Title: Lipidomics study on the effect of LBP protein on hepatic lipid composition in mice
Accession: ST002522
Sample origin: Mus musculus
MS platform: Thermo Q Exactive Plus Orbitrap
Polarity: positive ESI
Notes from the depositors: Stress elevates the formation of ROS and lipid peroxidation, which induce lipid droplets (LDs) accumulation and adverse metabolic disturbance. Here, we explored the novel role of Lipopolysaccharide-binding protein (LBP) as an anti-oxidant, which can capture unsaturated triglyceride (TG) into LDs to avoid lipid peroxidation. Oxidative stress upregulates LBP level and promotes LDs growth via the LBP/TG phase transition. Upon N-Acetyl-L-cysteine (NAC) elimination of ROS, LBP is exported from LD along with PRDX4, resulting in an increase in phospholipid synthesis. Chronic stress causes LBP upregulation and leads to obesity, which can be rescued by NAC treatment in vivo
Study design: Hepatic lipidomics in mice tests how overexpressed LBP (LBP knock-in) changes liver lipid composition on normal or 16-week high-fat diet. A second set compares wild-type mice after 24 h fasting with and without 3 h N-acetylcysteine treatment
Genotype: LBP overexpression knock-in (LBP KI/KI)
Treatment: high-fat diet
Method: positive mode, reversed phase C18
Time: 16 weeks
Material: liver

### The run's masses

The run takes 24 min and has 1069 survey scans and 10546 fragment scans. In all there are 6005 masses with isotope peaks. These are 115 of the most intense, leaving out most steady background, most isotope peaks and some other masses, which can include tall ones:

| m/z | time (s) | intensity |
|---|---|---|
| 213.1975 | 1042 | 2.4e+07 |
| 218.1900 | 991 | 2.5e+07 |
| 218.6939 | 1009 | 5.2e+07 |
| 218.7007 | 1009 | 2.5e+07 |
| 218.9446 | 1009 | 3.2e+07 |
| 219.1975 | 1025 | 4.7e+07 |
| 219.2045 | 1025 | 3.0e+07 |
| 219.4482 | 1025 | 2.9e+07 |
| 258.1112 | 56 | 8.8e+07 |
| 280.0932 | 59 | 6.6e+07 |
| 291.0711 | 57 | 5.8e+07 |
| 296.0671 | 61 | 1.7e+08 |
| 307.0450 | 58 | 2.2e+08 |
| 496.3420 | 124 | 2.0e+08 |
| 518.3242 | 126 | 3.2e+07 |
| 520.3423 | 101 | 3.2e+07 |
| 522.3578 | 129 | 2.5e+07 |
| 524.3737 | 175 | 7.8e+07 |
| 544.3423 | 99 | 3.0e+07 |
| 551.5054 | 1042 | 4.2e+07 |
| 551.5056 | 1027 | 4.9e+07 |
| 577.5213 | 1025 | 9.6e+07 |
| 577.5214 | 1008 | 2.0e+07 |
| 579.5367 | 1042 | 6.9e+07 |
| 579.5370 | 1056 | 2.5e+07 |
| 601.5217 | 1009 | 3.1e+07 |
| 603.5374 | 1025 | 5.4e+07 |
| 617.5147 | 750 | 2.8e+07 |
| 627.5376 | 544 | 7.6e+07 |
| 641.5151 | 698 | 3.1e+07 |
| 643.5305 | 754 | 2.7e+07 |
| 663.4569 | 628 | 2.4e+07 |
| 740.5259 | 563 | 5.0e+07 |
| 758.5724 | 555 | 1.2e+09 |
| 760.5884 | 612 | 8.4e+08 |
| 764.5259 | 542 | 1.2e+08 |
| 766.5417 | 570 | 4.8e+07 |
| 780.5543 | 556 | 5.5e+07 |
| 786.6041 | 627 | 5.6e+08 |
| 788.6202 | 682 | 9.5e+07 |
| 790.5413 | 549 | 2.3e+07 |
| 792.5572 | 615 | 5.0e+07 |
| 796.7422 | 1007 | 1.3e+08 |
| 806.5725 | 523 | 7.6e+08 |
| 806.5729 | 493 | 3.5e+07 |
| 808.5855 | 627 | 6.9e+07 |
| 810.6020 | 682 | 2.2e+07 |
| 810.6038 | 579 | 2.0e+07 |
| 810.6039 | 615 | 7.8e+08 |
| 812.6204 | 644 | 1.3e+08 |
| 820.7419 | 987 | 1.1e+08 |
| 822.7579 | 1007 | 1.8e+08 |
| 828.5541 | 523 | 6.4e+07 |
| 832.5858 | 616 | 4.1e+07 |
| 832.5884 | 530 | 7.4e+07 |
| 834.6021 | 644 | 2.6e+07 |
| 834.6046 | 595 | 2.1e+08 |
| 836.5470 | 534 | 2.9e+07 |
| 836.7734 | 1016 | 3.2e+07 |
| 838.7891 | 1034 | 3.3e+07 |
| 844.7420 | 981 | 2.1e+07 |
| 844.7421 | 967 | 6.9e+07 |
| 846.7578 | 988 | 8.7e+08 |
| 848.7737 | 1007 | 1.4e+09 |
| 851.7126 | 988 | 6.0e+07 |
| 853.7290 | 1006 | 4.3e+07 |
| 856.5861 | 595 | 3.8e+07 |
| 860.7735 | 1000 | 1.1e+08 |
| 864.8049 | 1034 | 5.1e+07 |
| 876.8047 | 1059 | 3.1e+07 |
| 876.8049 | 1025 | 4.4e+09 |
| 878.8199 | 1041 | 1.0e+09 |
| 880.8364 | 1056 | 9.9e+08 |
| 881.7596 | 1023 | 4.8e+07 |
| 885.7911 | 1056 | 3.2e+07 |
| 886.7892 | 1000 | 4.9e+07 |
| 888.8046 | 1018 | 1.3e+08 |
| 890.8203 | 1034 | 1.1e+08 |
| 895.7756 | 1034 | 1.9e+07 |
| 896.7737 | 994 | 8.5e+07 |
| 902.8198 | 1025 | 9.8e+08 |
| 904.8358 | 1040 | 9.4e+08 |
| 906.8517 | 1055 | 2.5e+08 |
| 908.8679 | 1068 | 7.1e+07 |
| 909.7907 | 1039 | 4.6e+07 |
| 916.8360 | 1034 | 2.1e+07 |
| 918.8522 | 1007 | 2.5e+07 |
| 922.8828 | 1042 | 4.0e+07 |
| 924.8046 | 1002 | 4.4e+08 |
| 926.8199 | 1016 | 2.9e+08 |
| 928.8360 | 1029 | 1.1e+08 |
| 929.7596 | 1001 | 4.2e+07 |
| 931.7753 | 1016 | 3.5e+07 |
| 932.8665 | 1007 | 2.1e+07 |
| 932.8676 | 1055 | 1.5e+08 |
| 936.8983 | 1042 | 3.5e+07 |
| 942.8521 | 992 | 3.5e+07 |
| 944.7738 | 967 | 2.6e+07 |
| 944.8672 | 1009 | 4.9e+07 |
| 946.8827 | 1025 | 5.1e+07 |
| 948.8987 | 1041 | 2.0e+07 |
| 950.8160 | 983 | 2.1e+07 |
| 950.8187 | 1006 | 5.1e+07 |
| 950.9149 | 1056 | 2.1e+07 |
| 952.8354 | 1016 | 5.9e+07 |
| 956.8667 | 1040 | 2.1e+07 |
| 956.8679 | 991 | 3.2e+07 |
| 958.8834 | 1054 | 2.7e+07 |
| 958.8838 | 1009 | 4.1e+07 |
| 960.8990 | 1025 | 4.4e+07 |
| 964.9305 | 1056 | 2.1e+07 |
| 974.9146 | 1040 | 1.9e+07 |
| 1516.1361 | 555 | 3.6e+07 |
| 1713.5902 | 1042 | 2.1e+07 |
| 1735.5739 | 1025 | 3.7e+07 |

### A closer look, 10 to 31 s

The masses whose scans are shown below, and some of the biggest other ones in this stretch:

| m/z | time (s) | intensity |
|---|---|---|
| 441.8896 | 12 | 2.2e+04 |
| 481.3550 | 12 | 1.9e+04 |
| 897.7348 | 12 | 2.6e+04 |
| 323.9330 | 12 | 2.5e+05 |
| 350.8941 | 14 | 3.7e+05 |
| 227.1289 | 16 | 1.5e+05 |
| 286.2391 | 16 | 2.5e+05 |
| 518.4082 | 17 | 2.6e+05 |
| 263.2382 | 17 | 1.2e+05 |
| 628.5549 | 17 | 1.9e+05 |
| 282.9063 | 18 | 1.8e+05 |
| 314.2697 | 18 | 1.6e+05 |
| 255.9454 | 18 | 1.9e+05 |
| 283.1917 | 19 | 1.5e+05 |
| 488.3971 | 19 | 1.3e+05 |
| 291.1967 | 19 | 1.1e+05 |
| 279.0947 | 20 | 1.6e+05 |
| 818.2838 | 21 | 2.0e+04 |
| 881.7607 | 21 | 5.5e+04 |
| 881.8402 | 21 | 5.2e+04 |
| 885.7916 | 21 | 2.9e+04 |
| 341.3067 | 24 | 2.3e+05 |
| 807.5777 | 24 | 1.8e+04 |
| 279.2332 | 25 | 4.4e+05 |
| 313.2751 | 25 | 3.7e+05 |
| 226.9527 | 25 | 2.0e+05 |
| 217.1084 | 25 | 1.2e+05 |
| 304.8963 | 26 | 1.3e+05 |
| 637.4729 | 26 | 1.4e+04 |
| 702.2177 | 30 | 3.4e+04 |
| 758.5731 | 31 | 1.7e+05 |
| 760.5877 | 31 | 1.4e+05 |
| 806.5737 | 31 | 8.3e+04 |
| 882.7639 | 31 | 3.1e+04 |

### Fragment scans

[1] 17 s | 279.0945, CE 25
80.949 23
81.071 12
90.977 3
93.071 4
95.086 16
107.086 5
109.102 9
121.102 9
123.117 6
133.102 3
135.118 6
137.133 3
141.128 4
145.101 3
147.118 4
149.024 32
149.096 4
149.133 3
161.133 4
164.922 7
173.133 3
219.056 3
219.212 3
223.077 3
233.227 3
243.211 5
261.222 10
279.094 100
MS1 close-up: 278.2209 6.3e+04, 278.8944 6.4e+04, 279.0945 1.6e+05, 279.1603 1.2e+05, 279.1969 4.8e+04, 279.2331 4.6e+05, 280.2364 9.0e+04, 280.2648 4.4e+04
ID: Best ion formula, uncertain: C18H16OP+. This spectrum alone may not be enough to confirm it. The spectrum may be mixed.

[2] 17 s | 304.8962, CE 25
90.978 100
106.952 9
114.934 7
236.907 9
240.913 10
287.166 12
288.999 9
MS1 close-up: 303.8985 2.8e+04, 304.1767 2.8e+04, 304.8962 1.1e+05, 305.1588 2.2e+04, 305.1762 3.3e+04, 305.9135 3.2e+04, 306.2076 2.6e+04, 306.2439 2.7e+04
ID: Reads as inorganic or metal-containing ion. A better scan would help confirm this.

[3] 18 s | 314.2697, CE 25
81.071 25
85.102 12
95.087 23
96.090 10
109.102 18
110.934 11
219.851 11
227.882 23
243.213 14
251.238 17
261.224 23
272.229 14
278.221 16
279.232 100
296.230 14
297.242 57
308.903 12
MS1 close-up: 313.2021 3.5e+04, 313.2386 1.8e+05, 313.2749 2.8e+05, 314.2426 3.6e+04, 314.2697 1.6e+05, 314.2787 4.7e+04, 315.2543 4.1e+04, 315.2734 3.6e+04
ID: The ion is C18H36NO3+. A better scan would help confirm this. The spectrum may be mixed.

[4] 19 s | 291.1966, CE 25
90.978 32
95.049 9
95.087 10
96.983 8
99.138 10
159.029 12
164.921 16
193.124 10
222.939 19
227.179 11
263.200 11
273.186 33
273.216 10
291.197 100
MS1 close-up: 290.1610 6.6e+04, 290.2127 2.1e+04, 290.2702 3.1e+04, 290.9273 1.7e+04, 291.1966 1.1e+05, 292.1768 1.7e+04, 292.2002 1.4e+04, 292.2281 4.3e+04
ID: Best ion formula, uncertain: C18H27O3+.

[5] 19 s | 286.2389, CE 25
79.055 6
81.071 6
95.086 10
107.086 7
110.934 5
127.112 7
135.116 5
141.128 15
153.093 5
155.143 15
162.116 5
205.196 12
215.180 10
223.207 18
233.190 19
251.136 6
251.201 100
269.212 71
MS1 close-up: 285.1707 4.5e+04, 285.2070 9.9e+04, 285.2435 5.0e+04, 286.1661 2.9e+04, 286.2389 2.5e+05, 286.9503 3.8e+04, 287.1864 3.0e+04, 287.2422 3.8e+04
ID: C16H32NO3+; most likely C16H28O3 as [M+NH4]+. No structure assigned.

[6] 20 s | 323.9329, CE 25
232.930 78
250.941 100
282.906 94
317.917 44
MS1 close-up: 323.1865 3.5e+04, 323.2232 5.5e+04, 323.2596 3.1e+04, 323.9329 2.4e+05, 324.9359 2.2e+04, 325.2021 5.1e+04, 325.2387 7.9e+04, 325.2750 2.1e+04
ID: Reads as inorganic or metal-containing ion.

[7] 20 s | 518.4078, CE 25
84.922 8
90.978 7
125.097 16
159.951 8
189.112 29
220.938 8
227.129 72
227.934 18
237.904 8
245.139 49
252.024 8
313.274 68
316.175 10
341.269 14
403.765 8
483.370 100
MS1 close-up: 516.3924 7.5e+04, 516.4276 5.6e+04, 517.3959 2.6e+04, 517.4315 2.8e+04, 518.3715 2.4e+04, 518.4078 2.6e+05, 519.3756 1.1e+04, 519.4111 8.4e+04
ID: The ion is C28H56NO7+. A better scan would help confirm this.

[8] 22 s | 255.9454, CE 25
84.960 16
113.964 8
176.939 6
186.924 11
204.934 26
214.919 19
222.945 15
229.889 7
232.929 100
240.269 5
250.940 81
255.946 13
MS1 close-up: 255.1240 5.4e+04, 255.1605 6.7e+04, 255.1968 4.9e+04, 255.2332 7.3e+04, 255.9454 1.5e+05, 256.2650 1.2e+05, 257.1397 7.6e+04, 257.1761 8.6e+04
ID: Reads as inorganic or metal-containing ion. The spectrum may be mixed.

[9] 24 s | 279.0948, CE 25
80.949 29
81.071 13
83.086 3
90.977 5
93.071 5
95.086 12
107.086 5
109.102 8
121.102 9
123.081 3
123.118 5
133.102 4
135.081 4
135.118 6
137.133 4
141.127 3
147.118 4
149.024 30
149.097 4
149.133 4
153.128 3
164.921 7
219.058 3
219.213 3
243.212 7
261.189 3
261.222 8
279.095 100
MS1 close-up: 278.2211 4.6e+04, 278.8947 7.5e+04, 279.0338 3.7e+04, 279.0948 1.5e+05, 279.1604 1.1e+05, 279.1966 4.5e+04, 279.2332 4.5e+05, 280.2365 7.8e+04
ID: Best ion formula, uncertain: C18H16OP+. This spectrum alone may not be enough to confirm it. The spectrum may be mixed.

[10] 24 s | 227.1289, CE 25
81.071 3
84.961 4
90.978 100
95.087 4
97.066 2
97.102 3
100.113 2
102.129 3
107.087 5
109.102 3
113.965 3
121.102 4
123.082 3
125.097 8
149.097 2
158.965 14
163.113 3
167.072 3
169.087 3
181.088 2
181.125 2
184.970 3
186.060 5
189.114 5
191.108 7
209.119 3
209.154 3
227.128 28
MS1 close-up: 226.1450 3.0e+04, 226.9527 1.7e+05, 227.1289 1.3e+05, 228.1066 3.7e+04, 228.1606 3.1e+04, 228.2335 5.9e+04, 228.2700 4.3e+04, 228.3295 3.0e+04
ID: Best ion formula, uncertain: C12H19O4+. May be an in-source fragment. Much of the strong signal is not assigned to this ion. The spectrum may be mixed.

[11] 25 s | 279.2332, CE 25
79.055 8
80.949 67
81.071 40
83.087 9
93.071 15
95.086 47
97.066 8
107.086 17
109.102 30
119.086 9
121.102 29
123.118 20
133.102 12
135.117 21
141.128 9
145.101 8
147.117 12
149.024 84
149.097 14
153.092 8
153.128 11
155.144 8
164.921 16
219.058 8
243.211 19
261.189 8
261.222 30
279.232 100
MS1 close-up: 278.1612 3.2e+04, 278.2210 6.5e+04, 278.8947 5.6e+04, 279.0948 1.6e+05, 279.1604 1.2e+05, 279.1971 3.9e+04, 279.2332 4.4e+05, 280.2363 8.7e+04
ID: The ion is C18H31O2+. Likely class: Fatty Acyls. The spectrum may be mixed.
Fragment ions: 279.232: C18H31O2+ precursor; 155.144: C10H19O+; 153.128: C10H17O+; 153.092: C9H13O2+; 149.097: C10H13O+; 147.117: C11H15+; 145.101: C11H13+; 141.128: C9H17O+; 135.117: C10H15+; 133.102: C10H13+; 123.118: C9H15+; 121.102: C9H13+; 119.086: C9H11+; 109.102: C8H13+; 107.086: C8H11+; 97.066: C6H9O+; 95.086: C7H11+; 93.071: C7H9+; 83.087: C6H11+; 81.071: C6H9+; 79.055: C6H7+

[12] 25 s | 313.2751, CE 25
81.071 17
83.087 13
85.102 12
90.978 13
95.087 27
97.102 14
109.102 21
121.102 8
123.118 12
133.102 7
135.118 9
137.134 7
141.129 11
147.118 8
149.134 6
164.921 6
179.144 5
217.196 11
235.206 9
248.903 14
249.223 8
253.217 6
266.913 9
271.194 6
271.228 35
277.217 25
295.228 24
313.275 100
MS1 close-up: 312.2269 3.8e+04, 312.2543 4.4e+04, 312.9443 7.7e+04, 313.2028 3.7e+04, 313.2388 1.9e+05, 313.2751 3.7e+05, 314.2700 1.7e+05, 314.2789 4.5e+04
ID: The ion is C19H37O3+. May be an in-source fragment. The spectrum may be mixed.
Fragment ions: 313.275: C19H37O3+ precursor; 253.217: C16H29O2+ (loss of C3H8O); 249.223: C17H29O+; 149.134: C11H17+; 147.118: C11H15+; 141.129: C9H17O+; 137.134: C10H17+; 135.118: C10H15+; 133.102: C10H13+; 123.118: C9H15+; 121.102: C9H13+; 109.102: C8H13+; 97.102: C7H13+; 95.087: C7H11+; 85.102: C6H13+; 83.087: C6H11+; 81.071: C6H9+

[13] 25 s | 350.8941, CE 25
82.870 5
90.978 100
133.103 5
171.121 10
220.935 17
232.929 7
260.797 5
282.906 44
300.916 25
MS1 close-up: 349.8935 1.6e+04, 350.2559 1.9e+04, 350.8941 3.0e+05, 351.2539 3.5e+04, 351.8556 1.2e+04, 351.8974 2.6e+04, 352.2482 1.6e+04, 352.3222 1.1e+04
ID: Reads as inorganic or metal-containing ion.

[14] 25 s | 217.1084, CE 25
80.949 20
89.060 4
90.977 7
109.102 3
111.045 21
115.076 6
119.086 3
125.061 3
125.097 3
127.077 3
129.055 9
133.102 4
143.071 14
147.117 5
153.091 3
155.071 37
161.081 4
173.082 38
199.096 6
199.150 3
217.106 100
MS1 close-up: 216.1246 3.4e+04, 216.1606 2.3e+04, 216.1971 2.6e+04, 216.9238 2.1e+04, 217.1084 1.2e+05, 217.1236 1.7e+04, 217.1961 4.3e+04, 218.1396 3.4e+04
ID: Small ions: 143.071 C7H11O3+, 127.077 C7H11O2+, 125.097 C8H13O+, 125.061 C7H9O2+, 111.045 C6H7O2+, 109.102 C8H13+, 89.060 C4H9O2+.

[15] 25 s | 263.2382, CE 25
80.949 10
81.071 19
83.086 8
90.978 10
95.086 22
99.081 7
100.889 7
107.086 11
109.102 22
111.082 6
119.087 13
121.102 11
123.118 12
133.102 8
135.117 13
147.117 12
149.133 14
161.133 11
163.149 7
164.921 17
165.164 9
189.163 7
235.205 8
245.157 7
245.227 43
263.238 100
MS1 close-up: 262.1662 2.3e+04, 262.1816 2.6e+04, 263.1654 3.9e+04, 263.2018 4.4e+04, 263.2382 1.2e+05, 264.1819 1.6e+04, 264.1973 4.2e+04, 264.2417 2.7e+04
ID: The ion is C18H31O+. Likely class: Fatty Acyls.
Fragment ions: 263.238: C18H31O+ precursor; 165.164: C12H21+ (loss of C6H10O); 163.149: C12H19+; 149.133: C11H17+; 147.117: C11H15+; 135.117: C10H15+; 133.102: C10H13+; 123.118: C9H15+; 121.102: C9H13+; 119.087: C9H11+; 111.082: C7H11O+; 109.102: C8H13+; 107.086: C8H11+; 99.081: C6H11O+; 95.086: C7H11+; 83.086: C6H11+; 81.071: C6H9+

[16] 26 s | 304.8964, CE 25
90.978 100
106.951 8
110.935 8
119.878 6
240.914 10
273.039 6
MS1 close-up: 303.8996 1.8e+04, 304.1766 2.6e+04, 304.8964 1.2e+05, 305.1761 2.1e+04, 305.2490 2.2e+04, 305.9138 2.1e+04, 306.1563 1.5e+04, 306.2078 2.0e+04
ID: Reads as inorganic or metal-containing ion. A better scan would help confirm this.

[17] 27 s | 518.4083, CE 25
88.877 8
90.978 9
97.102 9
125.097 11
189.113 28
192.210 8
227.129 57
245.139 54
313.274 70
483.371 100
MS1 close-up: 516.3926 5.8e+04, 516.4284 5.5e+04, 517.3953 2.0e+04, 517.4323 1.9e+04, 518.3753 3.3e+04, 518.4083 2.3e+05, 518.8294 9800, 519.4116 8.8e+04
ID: Best ion formula, uncertain: C28H56NO7+.
Fragment ions: 483.371: C28H51O6+ (loss of H2O + NH3); 245.139: C12H21O5+; 227.129: C12H19O4+; 189.113: C9H17O4+; 125.097: C8H13O+; 97.102: C7H13+

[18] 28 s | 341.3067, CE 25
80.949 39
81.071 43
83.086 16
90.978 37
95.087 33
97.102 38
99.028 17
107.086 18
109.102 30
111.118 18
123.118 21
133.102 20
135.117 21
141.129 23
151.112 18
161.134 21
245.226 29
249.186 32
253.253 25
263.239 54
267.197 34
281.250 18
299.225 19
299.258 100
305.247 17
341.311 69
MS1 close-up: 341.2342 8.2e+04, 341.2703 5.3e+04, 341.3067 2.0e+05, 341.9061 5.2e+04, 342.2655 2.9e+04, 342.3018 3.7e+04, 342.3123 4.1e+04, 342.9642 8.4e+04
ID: Small ions: 141.129 C9H17O+, 135.117 C10H15+, 133.102 C10H13+, 123.118 C9H15+, 111.118 C8H15+, 109.102 C8H13+, 107.086 C8H11+, 97.102 C7H13+, 95.087 C7H11+, 83.086 C6H11+, 81.071 C6H9+. The spectrum may be mixed.

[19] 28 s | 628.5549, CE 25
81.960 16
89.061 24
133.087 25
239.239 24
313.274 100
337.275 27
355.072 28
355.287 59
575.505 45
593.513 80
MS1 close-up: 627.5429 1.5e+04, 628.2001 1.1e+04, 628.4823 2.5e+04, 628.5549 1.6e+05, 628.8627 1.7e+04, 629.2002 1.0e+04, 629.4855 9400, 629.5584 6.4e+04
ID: The ion is C37H74NO6+. A better scan would help confirm this.

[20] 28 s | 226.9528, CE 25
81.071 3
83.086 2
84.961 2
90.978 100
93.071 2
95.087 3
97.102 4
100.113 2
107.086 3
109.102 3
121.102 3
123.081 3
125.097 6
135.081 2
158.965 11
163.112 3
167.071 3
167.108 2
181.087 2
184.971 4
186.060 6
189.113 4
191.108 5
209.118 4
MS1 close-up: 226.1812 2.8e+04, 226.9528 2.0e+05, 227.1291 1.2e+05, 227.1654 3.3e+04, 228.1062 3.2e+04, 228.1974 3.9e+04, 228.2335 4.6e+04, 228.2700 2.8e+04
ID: Reads as salt cluster ion. A better scan would help confirm this. The spectrum may be mixed.

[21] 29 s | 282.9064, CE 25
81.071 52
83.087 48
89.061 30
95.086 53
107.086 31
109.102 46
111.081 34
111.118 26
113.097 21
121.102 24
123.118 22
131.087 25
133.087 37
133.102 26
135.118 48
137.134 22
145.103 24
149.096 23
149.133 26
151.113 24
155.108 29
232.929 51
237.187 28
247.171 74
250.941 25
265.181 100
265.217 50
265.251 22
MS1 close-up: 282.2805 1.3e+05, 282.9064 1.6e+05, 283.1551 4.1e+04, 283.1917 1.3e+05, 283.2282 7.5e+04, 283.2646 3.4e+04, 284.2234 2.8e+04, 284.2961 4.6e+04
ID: Small ions: 81.071 C6H9+. The spectrum may be mixed.

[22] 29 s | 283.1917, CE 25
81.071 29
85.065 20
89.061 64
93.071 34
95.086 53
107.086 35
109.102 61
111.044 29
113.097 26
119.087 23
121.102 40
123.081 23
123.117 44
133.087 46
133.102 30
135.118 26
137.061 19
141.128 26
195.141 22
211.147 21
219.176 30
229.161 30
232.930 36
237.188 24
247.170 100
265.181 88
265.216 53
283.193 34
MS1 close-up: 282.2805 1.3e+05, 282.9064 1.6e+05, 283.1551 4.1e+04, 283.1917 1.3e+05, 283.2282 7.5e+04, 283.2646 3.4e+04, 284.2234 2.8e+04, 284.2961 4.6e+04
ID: The ion is C16H27O4+. The spectrum may be mixed.
Fragment ions: 283.193: C16H27O4+ precursor; 265.181: C16H25O3+ (loss of H2O); 237.188: C15H25O2+ (loss of CH2O2); 229.161: C16H21O+ (loss of 3 H2O); 219.176: C15H23O+ (loss of CH2O2 + H2O); 141.128: C9H17O+; 137.061: C8H9O2+; 135.118: C10H15+; 133.102: C10H13+; 123.117: C9H15+; 123.081: C8H11O+; 121.102: C9H13+; 119.087: C9H11+; 113.097: C7H13O+; 111.044: C6H7O2+; 109.102: C8H13+; 107.086: C8H11+; 95.086: C7H11+; 93.071: C7H9+; 85.065: C5H9O+; 81.071: C6H9+

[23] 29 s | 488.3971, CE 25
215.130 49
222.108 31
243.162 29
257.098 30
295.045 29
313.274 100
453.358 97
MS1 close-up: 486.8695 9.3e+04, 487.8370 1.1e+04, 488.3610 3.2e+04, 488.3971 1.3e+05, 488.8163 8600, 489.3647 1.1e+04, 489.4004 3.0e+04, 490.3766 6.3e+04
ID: The ion is C27H54NO6+. A better scan would help confirm this.

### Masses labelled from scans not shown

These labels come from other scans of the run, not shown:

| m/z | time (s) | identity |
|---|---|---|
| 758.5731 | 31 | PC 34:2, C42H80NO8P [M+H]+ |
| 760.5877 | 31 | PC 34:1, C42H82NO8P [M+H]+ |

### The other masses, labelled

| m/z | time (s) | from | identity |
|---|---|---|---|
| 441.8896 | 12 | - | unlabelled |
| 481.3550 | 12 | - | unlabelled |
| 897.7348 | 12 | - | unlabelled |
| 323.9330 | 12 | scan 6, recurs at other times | probably an inorganic or metal-containing ion (perhaps background, or a peak's tail) |
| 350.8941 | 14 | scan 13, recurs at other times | probably an inorganic or metal-containing ion (perhaps background, or a peak's tail) |
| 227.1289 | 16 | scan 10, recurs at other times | tentatively C12H19O4+ (the spectrum may be mixed) (perhaps background, or a peak's tail) |
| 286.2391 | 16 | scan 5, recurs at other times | probably C16H28O3 [M+NH4]+ (perhaps background, or a peak's tail) |
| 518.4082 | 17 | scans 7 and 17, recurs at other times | probably C28H56NO7+ (perhaps background, or a peak's tail) |
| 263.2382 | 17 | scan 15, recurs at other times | C18H31O+ (perhaps background, or a peak's tail) |
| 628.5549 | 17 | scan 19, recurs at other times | probably C37H74NO6+ (perhaps background, or a peak's tail) |
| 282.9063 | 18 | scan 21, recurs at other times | unlabelled (perhaps background, or a peak's tail) |
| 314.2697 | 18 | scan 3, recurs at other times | probably C18H36NO3+ (the spectrum may be mixed) (perhaps background, or a peak's tail) |
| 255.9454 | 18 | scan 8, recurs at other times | probably an inorganic or metal-containing ion (perhaps background, or a peak's tail) |
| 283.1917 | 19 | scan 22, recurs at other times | C16H27O4+ (the spectrum may be mixed) (perhaps background, or a peak's tail) |
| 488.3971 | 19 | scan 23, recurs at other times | probably C27H54NO6+ (perhaps background, or a peak's tail) |
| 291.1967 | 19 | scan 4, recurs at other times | tentatively C18H27O3+ (perhaps background, or a peak's tail) |
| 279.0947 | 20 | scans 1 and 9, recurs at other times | tentatively C18H16OP+ (the spectrum may be mixed) (perhaps background, or a peak's tail) |
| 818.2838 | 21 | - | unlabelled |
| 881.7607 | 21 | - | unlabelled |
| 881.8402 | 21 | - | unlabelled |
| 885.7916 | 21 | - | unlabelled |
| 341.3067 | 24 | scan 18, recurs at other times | unlabelled (perhaps background, or a peak's tail) |
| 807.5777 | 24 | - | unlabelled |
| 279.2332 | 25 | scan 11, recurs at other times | C18H31O2+ (the spectrum may be mixed) (perhaps background, or a peak's tail) |
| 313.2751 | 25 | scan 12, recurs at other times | C19H37O3+ (the spectrum may be mixed) (perhaps background, or a peak's tail) |
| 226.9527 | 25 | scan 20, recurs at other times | probably a salt cluster ion (perhaps background, or a peak's tail) |
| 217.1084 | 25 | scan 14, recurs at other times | unlabelled (perhaps background, or a peak's tail) |
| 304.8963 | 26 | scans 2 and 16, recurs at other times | probably an inorganic or metal-containing ion (perhaps background, or a peak's tail) |
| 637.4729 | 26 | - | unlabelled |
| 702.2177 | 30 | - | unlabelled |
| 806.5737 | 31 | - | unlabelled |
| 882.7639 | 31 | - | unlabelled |